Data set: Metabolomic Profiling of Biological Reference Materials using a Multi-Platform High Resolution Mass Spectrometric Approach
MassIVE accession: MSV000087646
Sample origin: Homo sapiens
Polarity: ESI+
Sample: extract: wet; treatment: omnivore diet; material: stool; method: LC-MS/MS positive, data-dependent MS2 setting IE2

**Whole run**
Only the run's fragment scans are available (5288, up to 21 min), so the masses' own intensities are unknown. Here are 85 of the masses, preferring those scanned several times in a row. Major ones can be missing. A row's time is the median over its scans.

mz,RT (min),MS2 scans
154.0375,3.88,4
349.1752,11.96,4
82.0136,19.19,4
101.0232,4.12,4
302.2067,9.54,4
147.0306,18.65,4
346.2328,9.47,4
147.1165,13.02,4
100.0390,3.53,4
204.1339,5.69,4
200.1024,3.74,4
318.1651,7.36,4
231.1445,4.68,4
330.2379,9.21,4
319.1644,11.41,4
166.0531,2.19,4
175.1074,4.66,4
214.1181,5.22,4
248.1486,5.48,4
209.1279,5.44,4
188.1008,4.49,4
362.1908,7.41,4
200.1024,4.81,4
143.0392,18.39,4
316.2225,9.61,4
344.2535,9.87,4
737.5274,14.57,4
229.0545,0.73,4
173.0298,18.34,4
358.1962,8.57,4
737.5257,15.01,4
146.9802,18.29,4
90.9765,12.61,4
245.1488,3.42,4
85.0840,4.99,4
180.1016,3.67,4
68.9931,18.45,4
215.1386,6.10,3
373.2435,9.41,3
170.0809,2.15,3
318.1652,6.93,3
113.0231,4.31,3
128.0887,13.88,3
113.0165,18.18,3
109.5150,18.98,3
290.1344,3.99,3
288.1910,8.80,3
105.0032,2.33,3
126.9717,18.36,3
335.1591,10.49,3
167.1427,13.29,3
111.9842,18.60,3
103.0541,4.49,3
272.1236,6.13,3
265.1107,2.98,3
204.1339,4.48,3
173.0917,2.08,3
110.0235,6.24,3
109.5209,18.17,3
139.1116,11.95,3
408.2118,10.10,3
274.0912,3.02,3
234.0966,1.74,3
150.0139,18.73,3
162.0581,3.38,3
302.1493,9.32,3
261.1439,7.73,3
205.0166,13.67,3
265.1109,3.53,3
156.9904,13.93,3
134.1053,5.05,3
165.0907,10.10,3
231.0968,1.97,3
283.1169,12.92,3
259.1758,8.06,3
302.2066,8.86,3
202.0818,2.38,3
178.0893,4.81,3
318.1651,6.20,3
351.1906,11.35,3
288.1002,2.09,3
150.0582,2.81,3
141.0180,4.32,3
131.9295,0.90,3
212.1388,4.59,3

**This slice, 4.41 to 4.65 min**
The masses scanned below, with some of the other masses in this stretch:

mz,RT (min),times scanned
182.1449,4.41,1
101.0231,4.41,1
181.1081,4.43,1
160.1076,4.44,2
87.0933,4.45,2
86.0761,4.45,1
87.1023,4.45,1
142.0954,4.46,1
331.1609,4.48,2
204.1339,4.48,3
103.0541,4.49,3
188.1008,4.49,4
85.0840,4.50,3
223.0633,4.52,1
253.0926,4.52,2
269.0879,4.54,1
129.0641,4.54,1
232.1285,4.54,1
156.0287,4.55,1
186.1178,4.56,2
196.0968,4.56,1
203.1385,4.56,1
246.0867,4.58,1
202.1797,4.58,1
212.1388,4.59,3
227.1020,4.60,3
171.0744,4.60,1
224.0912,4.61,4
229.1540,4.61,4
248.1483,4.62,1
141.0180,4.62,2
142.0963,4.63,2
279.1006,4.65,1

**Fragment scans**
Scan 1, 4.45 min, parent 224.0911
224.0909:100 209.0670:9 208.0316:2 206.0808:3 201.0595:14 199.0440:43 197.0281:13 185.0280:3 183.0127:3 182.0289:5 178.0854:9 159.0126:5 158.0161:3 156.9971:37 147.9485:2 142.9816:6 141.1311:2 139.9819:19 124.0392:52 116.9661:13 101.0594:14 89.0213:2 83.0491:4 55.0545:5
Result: Likely formula C11H14NO4 ([M]+, ion C11H14NO4+).

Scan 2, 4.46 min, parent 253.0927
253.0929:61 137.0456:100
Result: Tentatively Deoxyinosine, O=c1[nH]cnc2c1ncn2C1CC(O)C(CO)O1 or a related isomer (C10H12N4O4, [M+H]+).
Structure candidates for C10H12N4O4 [M+H]+, most likely first: Deoxyinosine, O=c1[nH]cnc2c1ncn2C1CC(O)C(CO)O1: 18%; O=c1[nH]cnc2c1ncn2C1COC(CO)C1O: 3%; something else: 79%
Peak formulas, by exact mass: m/z 253.0929 C10H13N4O4+ (precursor); m/z 137.0456 C5H5N4O+ loss of C5H8O3

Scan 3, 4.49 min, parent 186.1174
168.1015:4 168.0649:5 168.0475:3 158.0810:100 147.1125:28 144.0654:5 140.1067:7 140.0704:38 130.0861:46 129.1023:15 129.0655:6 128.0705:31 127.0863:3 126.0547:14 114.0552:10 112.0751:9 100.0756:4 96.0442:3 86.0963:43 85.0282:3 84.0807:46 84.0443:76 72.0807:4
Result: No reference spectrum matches. No confident formula.

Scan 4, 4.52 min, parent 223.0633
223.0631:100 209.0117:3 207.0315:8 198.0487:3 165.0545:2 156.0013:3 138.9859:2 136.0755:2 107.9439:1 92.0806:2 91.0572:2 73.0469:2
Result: Reads as siloxane background ion.

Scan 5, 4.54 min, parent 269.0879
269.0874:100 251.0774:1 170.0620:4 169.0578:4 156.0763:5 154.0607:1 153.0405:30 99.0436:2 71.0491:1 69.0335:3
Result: Likely formula C10H12N4O5 ([M+H]+, ion C10H13N4O5+).
Peak formulas, by exact mass: m/z 269.0874 C10H13N4O5+ (precursor); m/z 251.0774 C10H11N4O4+ loss of H2O; m/z 156.0763 C6H10N3O2+ loss of C4H3NO3; m/z 154.0607 C6H8N3O2+ loss of C4H5NO3; m/z 153.0405 C5H5N4O2+ loss of C5H8O3; m/z 99.0436 C5H7O2+ loss of C5H6N4O3; m/z 69.0335 C4H5O+

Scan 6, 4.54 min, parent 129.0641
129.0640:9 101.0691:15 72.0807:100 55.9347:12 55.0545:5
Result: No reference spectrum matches. No confident formula. Neutral losses: CO to 101.0691.

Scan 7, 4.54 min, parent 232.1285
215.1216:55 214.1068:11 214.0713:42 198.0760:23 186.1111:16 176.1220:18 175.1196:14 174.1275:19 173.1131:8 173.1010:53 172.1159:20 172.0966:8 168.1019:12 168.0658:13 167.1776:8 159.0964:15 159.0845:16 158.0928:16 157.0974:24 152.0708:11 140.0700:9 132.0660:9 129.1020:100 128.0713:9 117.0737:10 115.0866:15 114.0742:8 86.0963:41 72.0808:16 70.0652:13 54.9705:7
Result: The ion is C9H18N3O4+. This scan alone may not settle the call.

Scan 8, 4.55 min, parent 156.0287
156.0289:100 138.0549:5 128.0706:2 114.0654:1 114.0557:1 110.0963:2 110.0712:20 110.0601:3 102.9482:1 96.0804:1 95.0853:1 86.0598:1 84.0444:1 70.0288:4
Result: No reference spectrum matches. No confident formula. Neutral losses: C3H2O3 to 70.0288. Low-mass fragments fit 84.0444 C4H6NO+, 70.0288 C3H4NO+.

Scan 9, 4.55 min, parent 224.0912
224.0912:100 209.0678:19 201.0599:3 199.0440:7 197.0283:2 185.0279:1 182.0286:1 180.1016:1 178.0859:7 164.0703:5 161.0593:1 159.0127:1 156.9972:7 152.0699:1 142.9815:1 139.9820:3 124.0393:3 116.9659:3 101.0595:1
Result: Tentative composition C11H14NO4+.
Peak formulas, by exact mass: m/z 224.0912 C11H14NO4+ (precursor); m/z 209.0678 C10H11NO4+•; m/z 180.1016 C10H14NO2+ loss of CO2; m/z 178.0859 C10H12NO2+ loss of CH2O2; m/z 164.0703 C9H10NO2+ loss of C2H4O2; m/z 161.0593 C10H9O2+ loss of CH5NO2; m/z 124.0393 C6H6NO2+ loss of C5H8O2

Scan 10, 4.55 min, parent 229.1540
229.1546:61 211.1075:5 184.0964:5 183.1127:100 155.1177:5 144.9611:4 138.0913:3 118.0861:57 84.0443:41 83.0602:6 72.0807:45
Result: Likely formula C11H20N2O3 ([M+H]+, ion C11H21N2O3+). Likely class: Carboxylic acids and derivatives.
Peak formulas, by exact mass: m/z 229.1546 C11H21N2O3+ (precursor); m/z 184.0964 C9H14NO3+ loss of C2H7N; m/z 183.1127 C9H15N2O2+ loss of C2H6O; m/z 155.1177 C8H15N2O+ loss of C3H6O2; m/z 118.0861 C5H12NO2+ loss of C6H9NO; m/z 84.0443 C4H6NO+ loss of C7H15NO2; m/z 83.0602 C4H7N2+ loss of C7H14O3; m/z 72.0807 C4H10N+ loss of C7H11NO3

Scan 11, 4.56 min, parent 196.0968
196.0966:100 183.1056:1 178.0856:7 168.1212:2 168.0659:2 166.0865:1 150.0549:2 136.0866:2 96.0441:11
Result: Tentative composition C10H14NO3+.
Structure candidates for C10H10O3 [M+NH4]+, most likely first: 2-methyl-2,3-dihydro-1-benzofuran-5-carboxylic acid, CC1Cc2cc(C(=O)O)ccc2O1: 11%; something else: 89%
Peak formulas, by exact mass: m/z 196.0966 C10H14NO3+ (precursor); m/z 178.0856 C10H12NO2+ loss of H2O; m/z 168.0659 C8H10NO3+ loss of C2H4; m/z 166.0865 C9H12NO2+ loss of CH2O; m/z 150.0549 C8H8NO2+ loss of C2H6O; m/z 96.0441 C5H6NO+ loss of C5H8O2

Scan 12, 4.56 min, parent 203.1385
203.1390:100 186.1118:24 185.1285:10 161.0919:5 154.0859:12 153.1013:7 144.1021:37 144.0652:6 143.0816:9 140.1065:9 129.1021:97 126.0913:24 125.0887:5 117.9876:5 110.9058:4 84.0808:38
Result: Likely formula C9H18N2O3 ([M+H]+, ion C9H19N2O3+). Likely class: Carboxylic acids and derivatives.
Structure candidates for C9H18N2O3 [M+H]+, most likely first: N(alpha)-acetyl-lysine methyl ester, COC(=O)C(CCCCN)NC(C)=O: 47%; something else: 53%
Peak formulas, by exact mass: m/z 203.1390 C9H19N2O3+ (precursor); m/z 186.1118 C9H16NO3+ loss of NH3; m/z 185.1285 C9H17N2O2+ loss of H2O; m/z 161.0919 C6H13N2O3+ loss of C3H6; m/z 154.0859 C8H12NO2+; m/z 153.1013 C8H13N2O+; m/z 144.1021 C7H14NO2+ loss of C2H5NO; m/z 144.0652 C6H10NO3+ loss of C3H9N; m/z 143.0816 C6H11N2O2+ loss of C3H8O; m/z 140.1065 C8H14NO+ loss of CH5NO2; m/z 129.1021 C6H13N2O+ loss of C3H6O2; m/z 126.0913 C7H12NO+ loss of C2H7NO2; m/z 84.0808 C5H10N+ loss of C4H9NO3

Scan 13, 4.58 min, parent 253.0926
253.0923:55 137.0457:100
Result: Tentatively Deoxyinosine, O=c1[nH]cnc2c1ncn2C1CC(O)C(CO)O1 or a related isomer (C10H12N4O4, [M+H]+).
Structure candidates for C10H12N4O4 [M+H]+, most likely first: Deoxyinosine, O=c1[nH]cnc2c1ncn2C1CC(O)C(CO)O1: 18%; O=c1[nH]cnc2c1ncn2C1COC(CO)C1O: 3%; something else: 79%
Peak formulas, by exact mass: m/z 253.0923 C10H13N4O4+ (precursor); m/z 137.0457 C5H5N4O+ loss of C5H8O3

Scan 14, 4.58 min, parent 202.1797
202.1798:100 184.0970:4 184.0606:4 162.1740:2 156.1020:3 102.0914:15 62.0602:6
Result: Likely 4-Hydroxy-1-(2-hydroxyethyl)-2,2,6,6-tetramethylpiperidine, CC1(C)CC(O)CC(C)(C)N1CCO (C11H23NO2, [M+H]+). This scan alone may not settle the call.
Structure candidates for C11H23NO2 [M+H]+, most likely first: 4-Hydroxy-1-(2-hydroxyethyl)-2,2,6,6-tetramethylpiperidine, CC1(C)CC(O)CC(C)(C)N1CCO: 73%; 1-(methoxymethyl)-2,2,6,6-tetramethylpiperidin-4-ol, COCN1C(C)(C)CC(O)CC1(C)C: 3%; something else: 24%
Peak formulas, by exact mass: m/z 202.1798 C11H24NO2+ (precursor); m/z 102.0914 C5H12NO+ loss of C6H12O; m/z 62.0602 C2H8NO+ loss of C9H16O

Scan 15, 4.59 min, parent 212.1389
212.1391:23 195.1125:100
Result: Likely formula C10H17N3O2 ([M+H]+, ion C10H18N3O2+).
Peak formulas, by exact mass: m/z 212.1391 C10H18N3O2+ (precursor); m/z 195.1125 C10H15N2O2+ loss of NH3

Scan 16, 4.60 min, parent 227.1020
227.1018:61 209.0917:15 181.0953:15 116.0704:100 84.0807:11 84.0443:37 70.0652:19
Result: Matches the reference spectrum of PyroGlu-Pro. Formula C10H14N2O4, ion [M+H]+, structure O=C1CCC(C(=O)N2CCCC2C(=O)O)N1. Stereochemistry is not determined. Belongs to Organic acids and derivatives / Carboxylic acids and derivatives.
Peak formulas, by exact mass: m/z 227.1018 C10H15N2O4+ (precursor); m/z 209.0917 C10H13N2O3+ loss of H2O; m/z 116.0704 C5H10NO2+ loss of C5H5NO2; m/z 84.0807 C5H10N+ loss of C5H5NO4; m/z 84.0443 C4H6NO+ from *C1CCC(=O)N1; m/z 70.0652 C4H8N+ pyrrolinium (proline/pyrrolidine immonium)

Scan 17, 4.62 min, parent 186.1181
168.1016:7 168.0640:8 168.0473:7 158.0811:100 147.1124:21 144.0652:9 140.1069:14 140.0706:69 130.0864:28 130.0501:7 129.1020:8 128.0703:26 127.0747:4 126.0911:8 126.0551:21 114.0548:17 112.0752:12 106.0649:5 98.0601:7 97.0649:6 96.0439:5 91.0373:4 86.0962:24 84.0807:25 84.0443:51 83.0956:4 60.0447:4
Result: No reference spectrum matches. No confident formula.

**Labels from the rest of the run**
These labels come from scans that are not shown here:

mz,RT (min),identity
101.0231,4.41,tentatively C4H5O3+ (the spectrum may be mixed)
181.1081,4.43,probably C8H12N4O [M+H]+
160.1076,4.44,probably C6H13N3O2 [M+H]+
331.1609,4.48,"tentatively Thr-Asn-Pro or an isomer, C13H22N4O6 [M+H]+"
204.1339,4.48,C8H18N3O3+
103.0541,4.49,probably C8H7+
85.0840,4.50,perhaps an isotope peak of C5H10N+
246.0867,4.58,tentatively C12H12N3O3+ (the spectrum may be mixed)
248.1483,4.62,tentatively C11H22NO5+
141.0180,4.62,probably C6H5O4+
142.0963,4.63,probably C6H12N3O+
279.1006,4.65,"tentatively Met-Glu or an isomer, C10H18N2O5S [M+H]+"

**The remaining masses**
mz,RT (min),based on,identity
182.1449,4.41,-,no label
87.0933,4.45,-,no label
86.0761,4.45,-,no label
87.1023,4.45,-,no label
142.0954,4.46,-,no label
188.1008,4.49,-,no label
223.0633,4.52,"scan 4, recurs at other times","probably a siloxane background ion (perhaps background, or a peak's tail)"
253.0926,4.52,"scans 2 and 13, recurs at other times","tentatively Deoxyinosine or an isomer, C10H12N4O4 [M+H]+ (perhaps background, or a peak's tail)"
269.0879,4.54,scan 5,probably C10H12N4O5 [M+H]+
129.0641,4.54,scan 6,no label
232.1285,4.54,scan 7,probably C9H18N3O4+
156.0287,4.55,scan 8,no label
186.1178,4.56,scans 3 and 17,no label
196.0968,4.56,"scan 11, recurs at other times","tentatively C10H14NO3+ (perhaps background, or a peak's tail)"
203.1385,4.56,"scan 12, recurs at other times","probably C9H18N2O3 [M+H]+ (perhaps background, or a peak's tail)"
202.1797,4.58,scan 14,"likely 4-Hydroxy-1-(2-hydroxyethyl)-2,2,6,6-tetramethylpiperidine, C11H23NO2 [M+H]+, usually a lab contaminant"
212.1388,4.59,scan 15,probably C10H17N3O2 [M+H]+
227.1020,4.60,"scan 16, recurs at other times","putatively PyroGlu-Pro, C10H14N2O4 [M+H]+ (perhaps background, or a peak's tail)"
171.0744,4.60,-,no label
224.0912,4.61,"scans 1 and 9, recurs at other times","probably C11H14NO4 [M]+ (perhaps background, or a peak's tail)"
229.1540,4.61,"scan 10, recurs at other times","probably C11H20N2O3 [M+H]+ (perhaps background, or a peak's tail)"